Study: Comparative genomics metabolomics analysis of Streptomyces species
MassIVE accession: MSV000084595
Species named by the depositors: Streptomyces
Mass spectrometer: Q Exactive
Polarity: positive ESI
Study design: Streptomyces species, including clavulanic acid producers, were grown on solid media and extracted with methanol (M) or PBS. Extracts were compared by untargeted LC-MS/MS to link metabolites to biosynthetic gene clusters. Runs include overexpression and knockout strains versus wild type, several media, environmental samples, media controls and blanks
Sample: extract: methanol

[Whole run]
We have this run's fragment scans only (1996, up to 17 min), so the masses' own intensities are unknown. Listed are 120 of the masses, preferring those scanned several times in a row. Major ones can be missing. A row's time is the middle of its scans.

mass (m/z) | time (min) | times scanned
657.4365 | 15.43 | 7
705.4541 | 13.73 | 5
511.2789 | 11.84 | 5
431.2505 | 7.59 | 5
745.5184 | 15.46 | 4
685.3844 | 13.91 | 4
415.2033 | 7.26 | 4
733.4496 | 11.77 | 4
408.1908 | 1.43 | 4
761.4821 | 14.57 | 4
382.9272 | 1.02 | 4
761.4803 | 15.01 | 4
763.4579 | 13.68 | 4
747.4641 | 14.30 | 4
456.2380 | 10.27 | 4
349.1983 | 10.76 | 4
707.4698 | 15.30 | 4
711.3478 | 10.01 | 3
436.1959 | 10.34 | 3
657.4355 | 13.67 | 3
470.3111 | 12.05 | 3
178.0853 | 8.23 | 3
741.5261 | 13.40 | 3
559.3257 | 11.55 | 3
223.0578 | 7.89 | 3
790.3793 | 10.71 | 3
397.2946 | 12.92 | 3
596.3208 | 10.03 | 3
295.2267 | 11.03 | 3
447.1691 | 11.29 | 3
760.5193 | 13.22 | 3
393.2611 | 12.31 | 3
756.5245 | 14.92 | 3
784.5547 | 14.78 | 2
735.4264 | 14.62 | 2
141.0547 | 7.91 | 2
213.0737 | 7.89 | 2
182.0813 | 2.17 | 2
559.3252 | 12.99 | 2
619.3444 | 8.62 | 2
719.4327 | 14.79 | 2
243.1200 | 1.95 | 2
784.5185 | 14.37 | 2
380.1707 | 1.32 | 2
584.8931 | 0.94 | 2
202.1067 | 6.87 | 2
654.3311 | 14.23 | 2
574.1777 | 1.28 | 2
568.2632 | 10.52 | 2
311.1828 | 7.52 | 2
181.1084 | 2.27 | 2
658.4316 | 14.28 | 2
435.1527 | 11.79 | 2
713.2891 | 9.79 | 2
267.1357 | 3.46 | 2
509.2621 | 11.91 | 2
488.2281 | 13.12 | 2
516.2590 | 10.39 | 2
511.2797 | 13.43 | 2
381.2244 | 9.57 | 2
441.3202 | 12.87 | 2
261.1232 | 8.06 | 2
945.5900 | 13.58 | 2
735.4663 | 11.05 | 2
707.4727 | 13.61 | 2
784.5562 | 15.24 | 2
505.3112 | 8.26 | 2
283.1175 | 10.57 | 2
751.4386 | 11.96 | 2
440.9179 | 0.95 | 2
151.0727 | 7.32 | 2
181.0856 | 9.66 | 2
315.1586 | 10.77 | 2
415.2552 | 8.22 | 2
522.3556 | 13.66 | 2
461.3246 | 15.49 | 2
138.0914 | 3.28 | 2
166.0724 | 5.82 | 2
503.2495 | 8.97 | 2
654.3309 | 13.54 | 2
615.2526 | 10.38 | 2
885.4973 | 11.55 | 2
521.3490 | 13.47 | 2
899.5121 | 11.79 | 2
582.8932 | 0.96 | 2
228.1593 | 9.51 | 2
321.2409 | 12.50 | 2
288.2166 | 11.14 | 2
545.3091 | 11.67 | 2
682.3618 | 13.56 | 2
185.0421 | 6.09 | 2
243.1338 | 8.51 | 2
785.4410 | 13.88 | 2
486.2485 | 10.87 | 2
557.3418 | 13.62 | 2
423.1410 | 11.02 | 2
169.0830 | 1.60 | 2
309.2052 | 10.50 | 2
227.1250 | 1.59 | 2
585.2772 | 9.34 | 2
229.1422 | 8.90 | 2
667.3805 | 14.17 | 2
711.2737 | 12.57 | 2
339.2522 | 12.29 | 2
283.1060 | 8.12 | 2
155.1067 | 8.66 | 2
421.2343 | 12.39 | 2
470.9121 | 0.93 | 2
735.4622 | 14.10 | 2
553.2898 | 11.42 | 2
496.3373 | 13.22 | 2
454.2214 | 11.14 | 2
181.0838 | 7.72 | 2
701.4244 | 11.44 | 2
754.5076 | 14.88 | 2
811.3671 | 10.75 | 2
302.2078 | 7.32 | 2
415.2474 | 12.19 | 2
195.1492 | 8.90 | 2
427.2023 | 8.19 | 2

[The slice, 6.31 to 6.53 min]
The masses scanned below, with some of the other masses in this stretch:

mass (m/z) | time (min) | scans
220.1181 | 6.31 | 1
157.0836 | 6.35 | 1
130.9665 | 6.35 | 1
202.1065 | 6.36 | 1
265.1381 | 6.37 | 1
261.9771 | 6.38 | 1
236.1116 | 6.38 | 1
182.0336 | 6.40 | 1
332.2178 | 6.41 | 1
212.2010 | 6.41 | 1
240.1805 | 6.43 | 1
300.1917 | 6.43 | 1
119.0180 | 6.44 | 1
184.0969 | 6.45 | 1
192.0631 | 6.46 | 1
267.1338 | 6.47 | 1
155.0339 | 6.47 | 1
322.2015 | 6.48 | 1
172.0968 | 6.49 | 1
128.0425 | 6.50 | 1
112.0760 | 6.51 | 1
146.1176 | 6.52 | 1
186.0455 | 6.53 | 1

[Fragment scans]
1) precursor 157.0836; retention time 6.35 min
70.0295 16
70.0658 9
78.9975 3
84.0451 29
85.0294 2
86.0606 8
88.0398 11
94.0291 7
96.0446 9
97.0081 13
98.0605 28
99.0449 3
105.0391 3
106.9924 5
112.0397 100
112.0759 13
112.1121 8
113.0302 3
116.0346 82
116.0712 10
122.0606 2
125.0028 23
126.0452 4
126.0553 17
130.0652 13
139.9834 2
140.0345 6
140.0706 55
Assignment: Ion formula probably C6H14NaO3+. This spectrum alone may not be enough to confirm it. Much of the strong signal is not assigned to this ion.

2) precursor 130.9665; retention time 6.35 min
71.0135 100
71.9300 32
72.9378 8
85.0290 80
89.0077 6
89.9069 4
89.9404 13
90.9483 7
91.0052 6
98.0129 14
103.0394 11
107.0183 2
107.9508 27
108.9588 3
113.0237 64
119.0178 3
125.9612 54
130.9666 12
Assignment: Reads as inorganic or metal-containing ion. A better scan would help confirm this. Confidence 0.78.

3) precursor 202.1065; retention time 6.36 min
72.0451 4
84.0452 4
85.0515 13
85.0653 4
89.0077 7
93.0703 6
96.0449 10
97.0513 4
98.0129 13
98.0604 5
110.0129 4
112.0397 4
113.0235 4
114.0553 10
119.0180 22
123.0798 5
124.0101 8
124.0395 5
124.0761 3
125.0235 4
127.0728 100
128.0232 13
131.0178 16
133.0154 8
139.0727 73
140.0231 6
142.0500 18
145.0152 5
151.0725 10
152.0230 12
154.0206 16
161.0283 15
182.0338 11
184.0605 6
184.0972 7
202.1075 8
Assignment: Composition C9H16NO4+; not identified further. A better scan would help confirm this. Much of the strong signal is not assigned to this ion.

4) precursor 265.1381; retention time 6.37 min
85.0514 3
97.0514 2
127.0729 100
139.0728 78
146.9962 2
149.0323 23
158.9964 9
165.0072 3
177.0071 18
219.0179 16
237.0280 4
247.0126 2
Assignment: [M+H]+ of C7H12N12; a weak lead is Nc1nc(N)nc(NCNc2nc(N)nc(N)n2)n1 or something close to it. Confidence 0.51.
Candidates for C7H12N12 [M+H]+, with the chance of each:
Nc1nc(N)nc(NCNc2nc(N)nc(N)n2)n1 (0.40)
none of these (0.60)

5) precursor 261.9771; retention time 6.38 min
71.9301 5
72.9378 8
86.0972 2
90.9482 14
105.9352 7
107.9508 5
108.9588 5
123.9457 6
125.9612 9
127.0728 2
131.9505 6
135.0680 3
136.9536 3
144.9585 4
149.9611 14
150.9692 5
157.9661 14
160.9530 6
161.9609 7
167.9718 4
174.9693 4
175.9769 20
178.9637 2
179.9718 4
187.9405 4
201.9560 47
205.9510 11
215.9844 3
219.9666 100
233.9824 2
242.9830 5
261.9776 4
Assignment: Reads as inorganic or metal-containing ion. Confidence 0.80.

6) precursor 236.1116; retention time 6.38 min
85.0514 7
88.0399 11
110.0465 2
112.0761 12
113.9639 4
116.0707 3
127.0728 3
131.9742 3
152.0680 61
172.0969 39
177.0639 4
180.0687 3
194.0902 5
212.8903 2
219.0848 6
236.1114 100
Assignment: [M+H]+ of C6H9N11; a weak lead is Nc1nc(N)nc(Nc2nc(N)nc(N)n2)n1 or something close to it. Confidence 0.52.
Candidates for C6H9N11 [M+H]+, with the chance of each:
Nc1nc(N)nc(Nc2nc(N)nc(N)n2)n1 (0.41)
none of these (0.59)

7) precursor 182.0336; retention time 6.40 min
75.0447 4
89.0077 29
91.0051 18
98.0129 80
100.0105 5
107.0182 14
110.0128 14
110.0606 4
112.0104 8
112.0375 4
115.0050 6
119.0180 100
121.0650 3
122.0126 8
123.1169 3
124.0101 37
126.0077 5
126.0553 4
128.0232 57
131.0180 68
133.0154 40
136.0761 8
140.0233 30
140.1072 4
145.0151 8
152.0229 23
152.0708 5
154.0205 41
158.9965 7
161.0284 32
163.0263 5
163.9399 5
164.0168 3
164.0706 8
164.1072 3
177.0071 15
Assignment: Mass differences fit CH2O to 152.0229, C2H2O to 140.0233.

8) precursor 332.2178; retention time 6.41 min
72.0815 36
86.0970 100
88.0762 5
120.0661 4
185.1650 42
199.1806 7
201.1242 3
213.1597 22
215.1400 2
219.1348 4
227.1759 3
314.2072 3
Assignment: C15H30N3O5+; most likely C15H29N3O5 as [M+H]+. No structure assigned. Confidence 0.97. Likely class: Polypeptides.
Candidates for C15H29N3O5 [M+H]+, with the chance of each:
Ile-Ile-Ser, CCC(C)C(N)C(=O)NC(C(=O)NC(CO)C(=O)O)C(C)CC (0.09)
Ile-Leu-Ser, CCC(C)C(N)C(=O)NC(CC(C)C)C(=O)NC(CO)C(=O)O (0.08)
Leu-Ile-Ser, CCC(C)C(NC(=O)C(N)CC(C)C)C(=O)NC(CO)C(=O)O (0.07)
Leu-Leu-Ser, CC(C)CC(N)C(=O)NC(CC(C)C)C(=O)NC(CO)C(=O)O (0.05)
none of these (0.71)
Peak formulas, by exact mass:
m/z 72.0815 C4H10N+
m/z 86.0970 C5H12N+
m/z 88.0762 C4H10NO+
m/z 185.1650 C10H21N2O+
m/z 199.1806 C11H23N2O+
m/z 213.1597 C11H21N2O2+

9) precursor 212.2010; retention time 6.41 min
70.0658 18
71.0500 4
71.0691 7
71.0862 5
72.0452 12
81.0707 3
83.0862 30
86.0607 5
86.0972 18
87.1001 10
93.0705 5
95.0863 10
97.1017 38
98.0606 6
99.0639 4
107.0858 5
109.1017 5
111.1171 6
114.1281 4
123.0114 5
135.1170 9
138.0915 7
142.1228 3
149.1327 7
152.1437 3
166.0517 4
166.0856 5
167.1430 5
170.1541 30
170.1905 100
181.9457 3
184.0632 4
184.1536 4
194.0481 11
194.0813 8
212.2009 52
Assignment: C13H26NO+; most likely C13H25NO as [M+H]+. No structure assigned. Confidence 0.80.
Candidates for C13H25NO [M+H]+, with the chance of each:
N-undec-10-enylacetamide, C=CCCCCCCCCCNC(C)=O (0.15)
none of these (0.85)
Peak formulas, by exact mass:
m/z 70.0658 C4H8N+
m/z 71.0862 C5H11+
m/z 72.0452 C3H6NO+
m/z 83.0862 C6H11+
m/z 86.0607 C4H8NO+
m/z 86.0972 C5H12N+
m/z 93.0705 C7H9+
m/z 95.0863 C7H11+
m/z 97.1017 C7H13+
m/z 98.0606 C5H8NO+
m/z 107.0858 C8H11+
m/z 109.1017 C8H13+
m/z 111.1171 C8H15+
m/z 114.1281 C7H16N+ (C6H10O lost)
m/z 135.1170 C10H15+
m/z 149.1327 C11H17+
m/z 167.1430 C11H19O+ (C2H7N lost)
m/z 170.1541 C10H20NO+ (C3H6 lost)
m/z 170.1905 C11H24N+ (C2H2O lost)
m/z 212.2009 precursor

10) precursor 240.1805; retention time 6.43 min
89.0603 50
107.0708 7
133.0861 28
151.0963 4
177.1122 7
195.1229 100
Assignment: [M+NH4]+ of C10H22O5, probably 3,6,9,12-Tetraoxatetradecan-1-ol, CCOCCOCCOCCOCCO. Confidence 0.73. Likely class: Organooxygen compounds.
Candidates for C10H22O5 [M+NH4]+, with the chance of each:
3,6,9,12-Tetraoxatetradecan-1-ol, CCOCCOCCOCCOCCO (0.73)
none of these (0.27)
Peak formulas, by exact mass:
m/z 89.0603 C4H9O2+
m/z 107.0708 C4H11O3+ (piece *OCCOCCO)
m/z 177.1122 C8H17O4+
m/z 195.1229 C8H19O5+ (C2H7N lost)

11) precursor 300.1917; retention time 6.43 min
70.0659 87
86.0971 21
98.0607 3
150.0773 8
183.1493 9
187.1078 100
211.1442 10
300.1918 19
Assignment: C14H26N3O4+; most likely C14H25N3O4 as [M+H]+. No structure assigned. Confidence 1.00.
Candidates for C14H25N3O4 [M+H]+, with the chance of each:
Ile-Pro-Ala, CCC(C)C(N)C(=O)N1CCCC1C(=O)NC(C)C(=O)O (0.16)
Leu-Pro-Ala, CC(C)CC(N)C(=O)N1CCCC1C(=O)NC(C)C(=O)O (0.11)
none of these (0.73)
Peak formulas, by exact mass:
m/z 70.0659 C4H8N+
m/z 86.0971 C5H12N+
m/z 150.0773 C5H12NO4+
m/z 183.1493 C10H19N2O+
m/z 187.1078 C8H15N2O3+
m/z 211.1442 C11H19N2O2+ (C3H7NO2 lost)
m/z 300.1918 precursor

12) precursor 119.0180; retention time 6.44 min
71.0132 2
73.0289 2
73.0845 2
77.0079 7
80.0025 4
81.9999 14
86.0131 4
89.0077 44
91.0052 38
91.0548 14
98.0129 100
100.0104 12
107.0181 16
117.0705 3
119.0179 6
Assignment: Mass differences fit CH2O to 89.0077.

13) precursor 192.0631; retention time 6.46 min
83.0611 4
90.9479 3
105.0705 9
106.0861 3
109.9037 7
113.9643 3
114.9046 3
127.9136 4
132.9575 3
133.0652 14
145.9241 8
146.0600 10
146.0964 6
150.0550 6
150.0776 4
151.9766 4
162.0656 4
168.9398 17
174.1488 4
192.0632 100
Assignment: Composition C8H11NNaO3+; not identified further. Another ion of the same compound would help confirm this.

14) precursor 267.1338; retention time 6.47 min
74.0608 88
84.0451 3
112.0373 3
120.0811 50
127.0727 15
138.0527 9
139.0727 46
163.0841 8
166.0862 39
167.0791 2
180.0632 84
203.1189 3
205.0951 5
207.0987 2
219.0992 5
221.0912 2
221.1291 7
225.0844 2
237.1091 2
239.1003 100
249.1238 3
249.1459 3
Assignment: Composition C13H19N2O4+; not identified further.

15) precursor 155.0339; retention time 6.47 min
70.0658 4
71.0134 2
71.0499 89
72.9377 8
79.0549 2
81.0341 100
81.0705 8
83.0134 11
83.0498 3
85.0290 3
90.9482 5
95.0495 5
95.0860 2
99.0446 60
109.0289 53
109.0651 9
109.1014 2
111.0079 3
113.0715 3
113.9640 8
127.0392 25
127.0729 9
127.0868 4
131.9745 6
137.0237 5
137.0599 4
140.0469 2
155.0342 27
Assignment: [M+H]+ of C7H6O4; probably patulin, O=C1C=C2C(=CCOC2O)O1 or a near isomer. Confidence 0.75.
Candidates for C7H6O4 [M+H]+, with the chance of each:
patulin, O=C1C=C2C(=CCOC2O)O1 (0.50)
neopatulin, O=C1C=C2COC(O)C=C2O1 (0.06)
none of these (0.44)
Peak formulas, by exact mass:
m/z 71.0499 C4H7O+ (C3O3 lost)
m/z 81.0341 C5H5O+ (C2H2O3 lost)
m/z 83.0134 C4H3O2+ (C3H4O2 lost)
m/z 99.0446 C5H7O2+ (C2O2 lost)
m/z 109.0289 C6H5O2+ (CH2O2 lost)
m/z 127.0392 C6H7O3+ (CO lost)
m/z 137.0237 C7H5O3+ (H2O lost)
m/z 155.0342 precursor

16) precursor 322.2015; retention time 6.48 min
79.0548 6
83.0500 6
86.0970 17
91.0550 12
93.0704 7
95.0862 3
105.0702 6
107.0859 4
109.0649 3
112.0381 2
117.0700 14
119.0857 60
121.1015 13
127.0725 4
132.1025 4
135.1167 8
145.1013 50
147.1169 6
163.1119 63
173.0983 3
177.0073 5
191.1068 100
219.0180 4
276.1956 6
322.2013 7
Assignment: [M+H]+ of C18H27NO4; a weak lead is CFA-L-isoleucine, CCC1C=C(C(=O)NC(C(=O)O)C(C)CC)C2CCC(=O)C2C1 or something close to it. Confidence 0.56. Likely class: Carboxylic acids and derivatives.
Peak formulas, by exact mass:
m/z 79.0548 C6H7+
m/z 83.0500 C5H7O+
m/z 86.0970 C5H12N+
m/z 91.0550 C7H7+
m/z 93.0704 C7H9+
m/z 105.0702 C8H9+
m/z 107.0859 C8H11+
m/z 117.0700 C9H9+
m/z 119.0857 C9H11+
m/z 121.1015 C9H13+
m/z 132.1025 C6H14NO2+
m/z 135.1167 C10H15+
m/z 145.1013 C11H13+
m/z 147.1169 C11H15+
m/z 163.1119 C11H15O+
m/z 191.1068 C12H15O2+
m/z 276.1956 C17H26NO2+ (CH2O2 lost)
m/z 322.2013 precursor

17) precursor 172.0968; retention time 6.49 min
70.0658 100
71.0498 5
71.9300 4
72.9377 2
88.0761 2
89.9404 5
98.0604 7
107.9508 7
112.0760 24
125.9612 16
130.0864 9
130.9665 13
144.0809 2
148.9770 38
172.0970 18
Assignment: C8H14NO3+; most likely C8H13NO3 as [M+H]+. No structure assigned. Confidence 0.86.
Peak formulas, by exact mass:
m/z 70.0658 C4H8N+
m/z 71.0498 C4H7O+
m/z 98.0604 C5H8NO+ (C3H6O2 lost)
m/z 112.0760 C6H10NO+ (C2H4O2 lost)
m/z 130.0864 C6H12NO2+ (C2H2O lost)
m/z 172.0970 precursor

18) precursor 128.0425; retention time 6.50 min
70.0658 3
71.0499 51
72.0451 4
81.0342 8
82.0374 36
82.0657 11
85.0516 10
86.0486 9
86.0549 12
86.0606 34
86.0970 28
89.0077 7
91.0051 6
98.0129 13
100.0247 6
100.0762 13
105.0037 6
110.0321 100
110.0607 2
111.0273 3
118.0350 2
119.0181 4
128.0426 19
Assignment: Mass differences fit H2O to 110.0321, CH2O2 to 82.0374. Small ions: 82.0657 C5H8N+.

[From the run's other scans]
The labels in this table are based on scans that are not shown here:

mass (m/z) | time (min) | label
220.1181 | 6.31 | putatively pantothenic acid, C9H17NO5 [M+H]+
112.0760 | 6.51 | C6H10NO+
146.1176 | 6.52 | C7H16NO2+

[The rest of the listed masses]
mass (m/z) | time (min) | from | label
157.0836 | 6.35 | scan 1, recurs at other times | tentatively C6H14NaO3+ (the spectrum may be mixed) (perhaps background, or a peak's tail)
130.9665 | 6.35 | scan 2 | probably an inorganic or metal-containing ion
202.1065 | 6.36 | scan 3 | probably C9H16NO4+ (the spectrum may be mixed)
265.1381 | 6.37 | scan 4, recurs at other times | tentatively Nc1nc(N)nc(NCNc2nc(N)nc(N)n2)n1 or an isomer, C7H12N12 [M+H]+, usually a lab contaminant (perhaps background, or a peak's tail)
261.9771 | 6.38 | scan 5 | probably an inorganic or metal-containing ion
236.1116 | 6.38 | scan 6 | tentatively Nc1nc(N)nc(Nc2nc(N)nc(N)n2)n1 or an isomer, C6H9N11 [M+H]+
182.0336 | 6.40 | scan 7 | unknown
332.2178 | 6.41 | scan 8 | probably C15H29N3O5 [M+H]+
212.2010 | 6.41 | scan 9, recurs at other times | probably C13H25NO [M+H]+ (perhaps background, or a peak's tail)
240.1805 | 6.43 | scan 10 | likely 3,6,9,12-Tetraoxatetradecan-1-ol, C10H22O5 [M+NH4]+, usually a lab contaminant
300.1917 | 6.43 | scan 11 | probably C14H25N3O4 [M+H]+
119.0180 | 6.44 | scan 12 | unknown
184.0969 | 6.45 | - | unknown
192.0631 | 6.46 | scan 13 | probably C8H11NNaO3+
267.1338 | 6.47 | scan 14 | probably C13H19N2O4+
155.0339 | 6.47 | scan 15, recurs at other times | likely patulin or an isomer, C7H6O4 [M+H]+ (perhaps background, or a peak's tail)
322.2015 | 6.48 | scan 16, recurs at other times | tentatively CFA-L-isoleucine or an isomer, C18H27NO4 [M+H]+ (perhaps background, or a peak's tail)
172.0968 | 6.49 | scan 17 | probably C8H13NO3 [M+H]+
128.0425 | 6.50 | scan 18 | unknown
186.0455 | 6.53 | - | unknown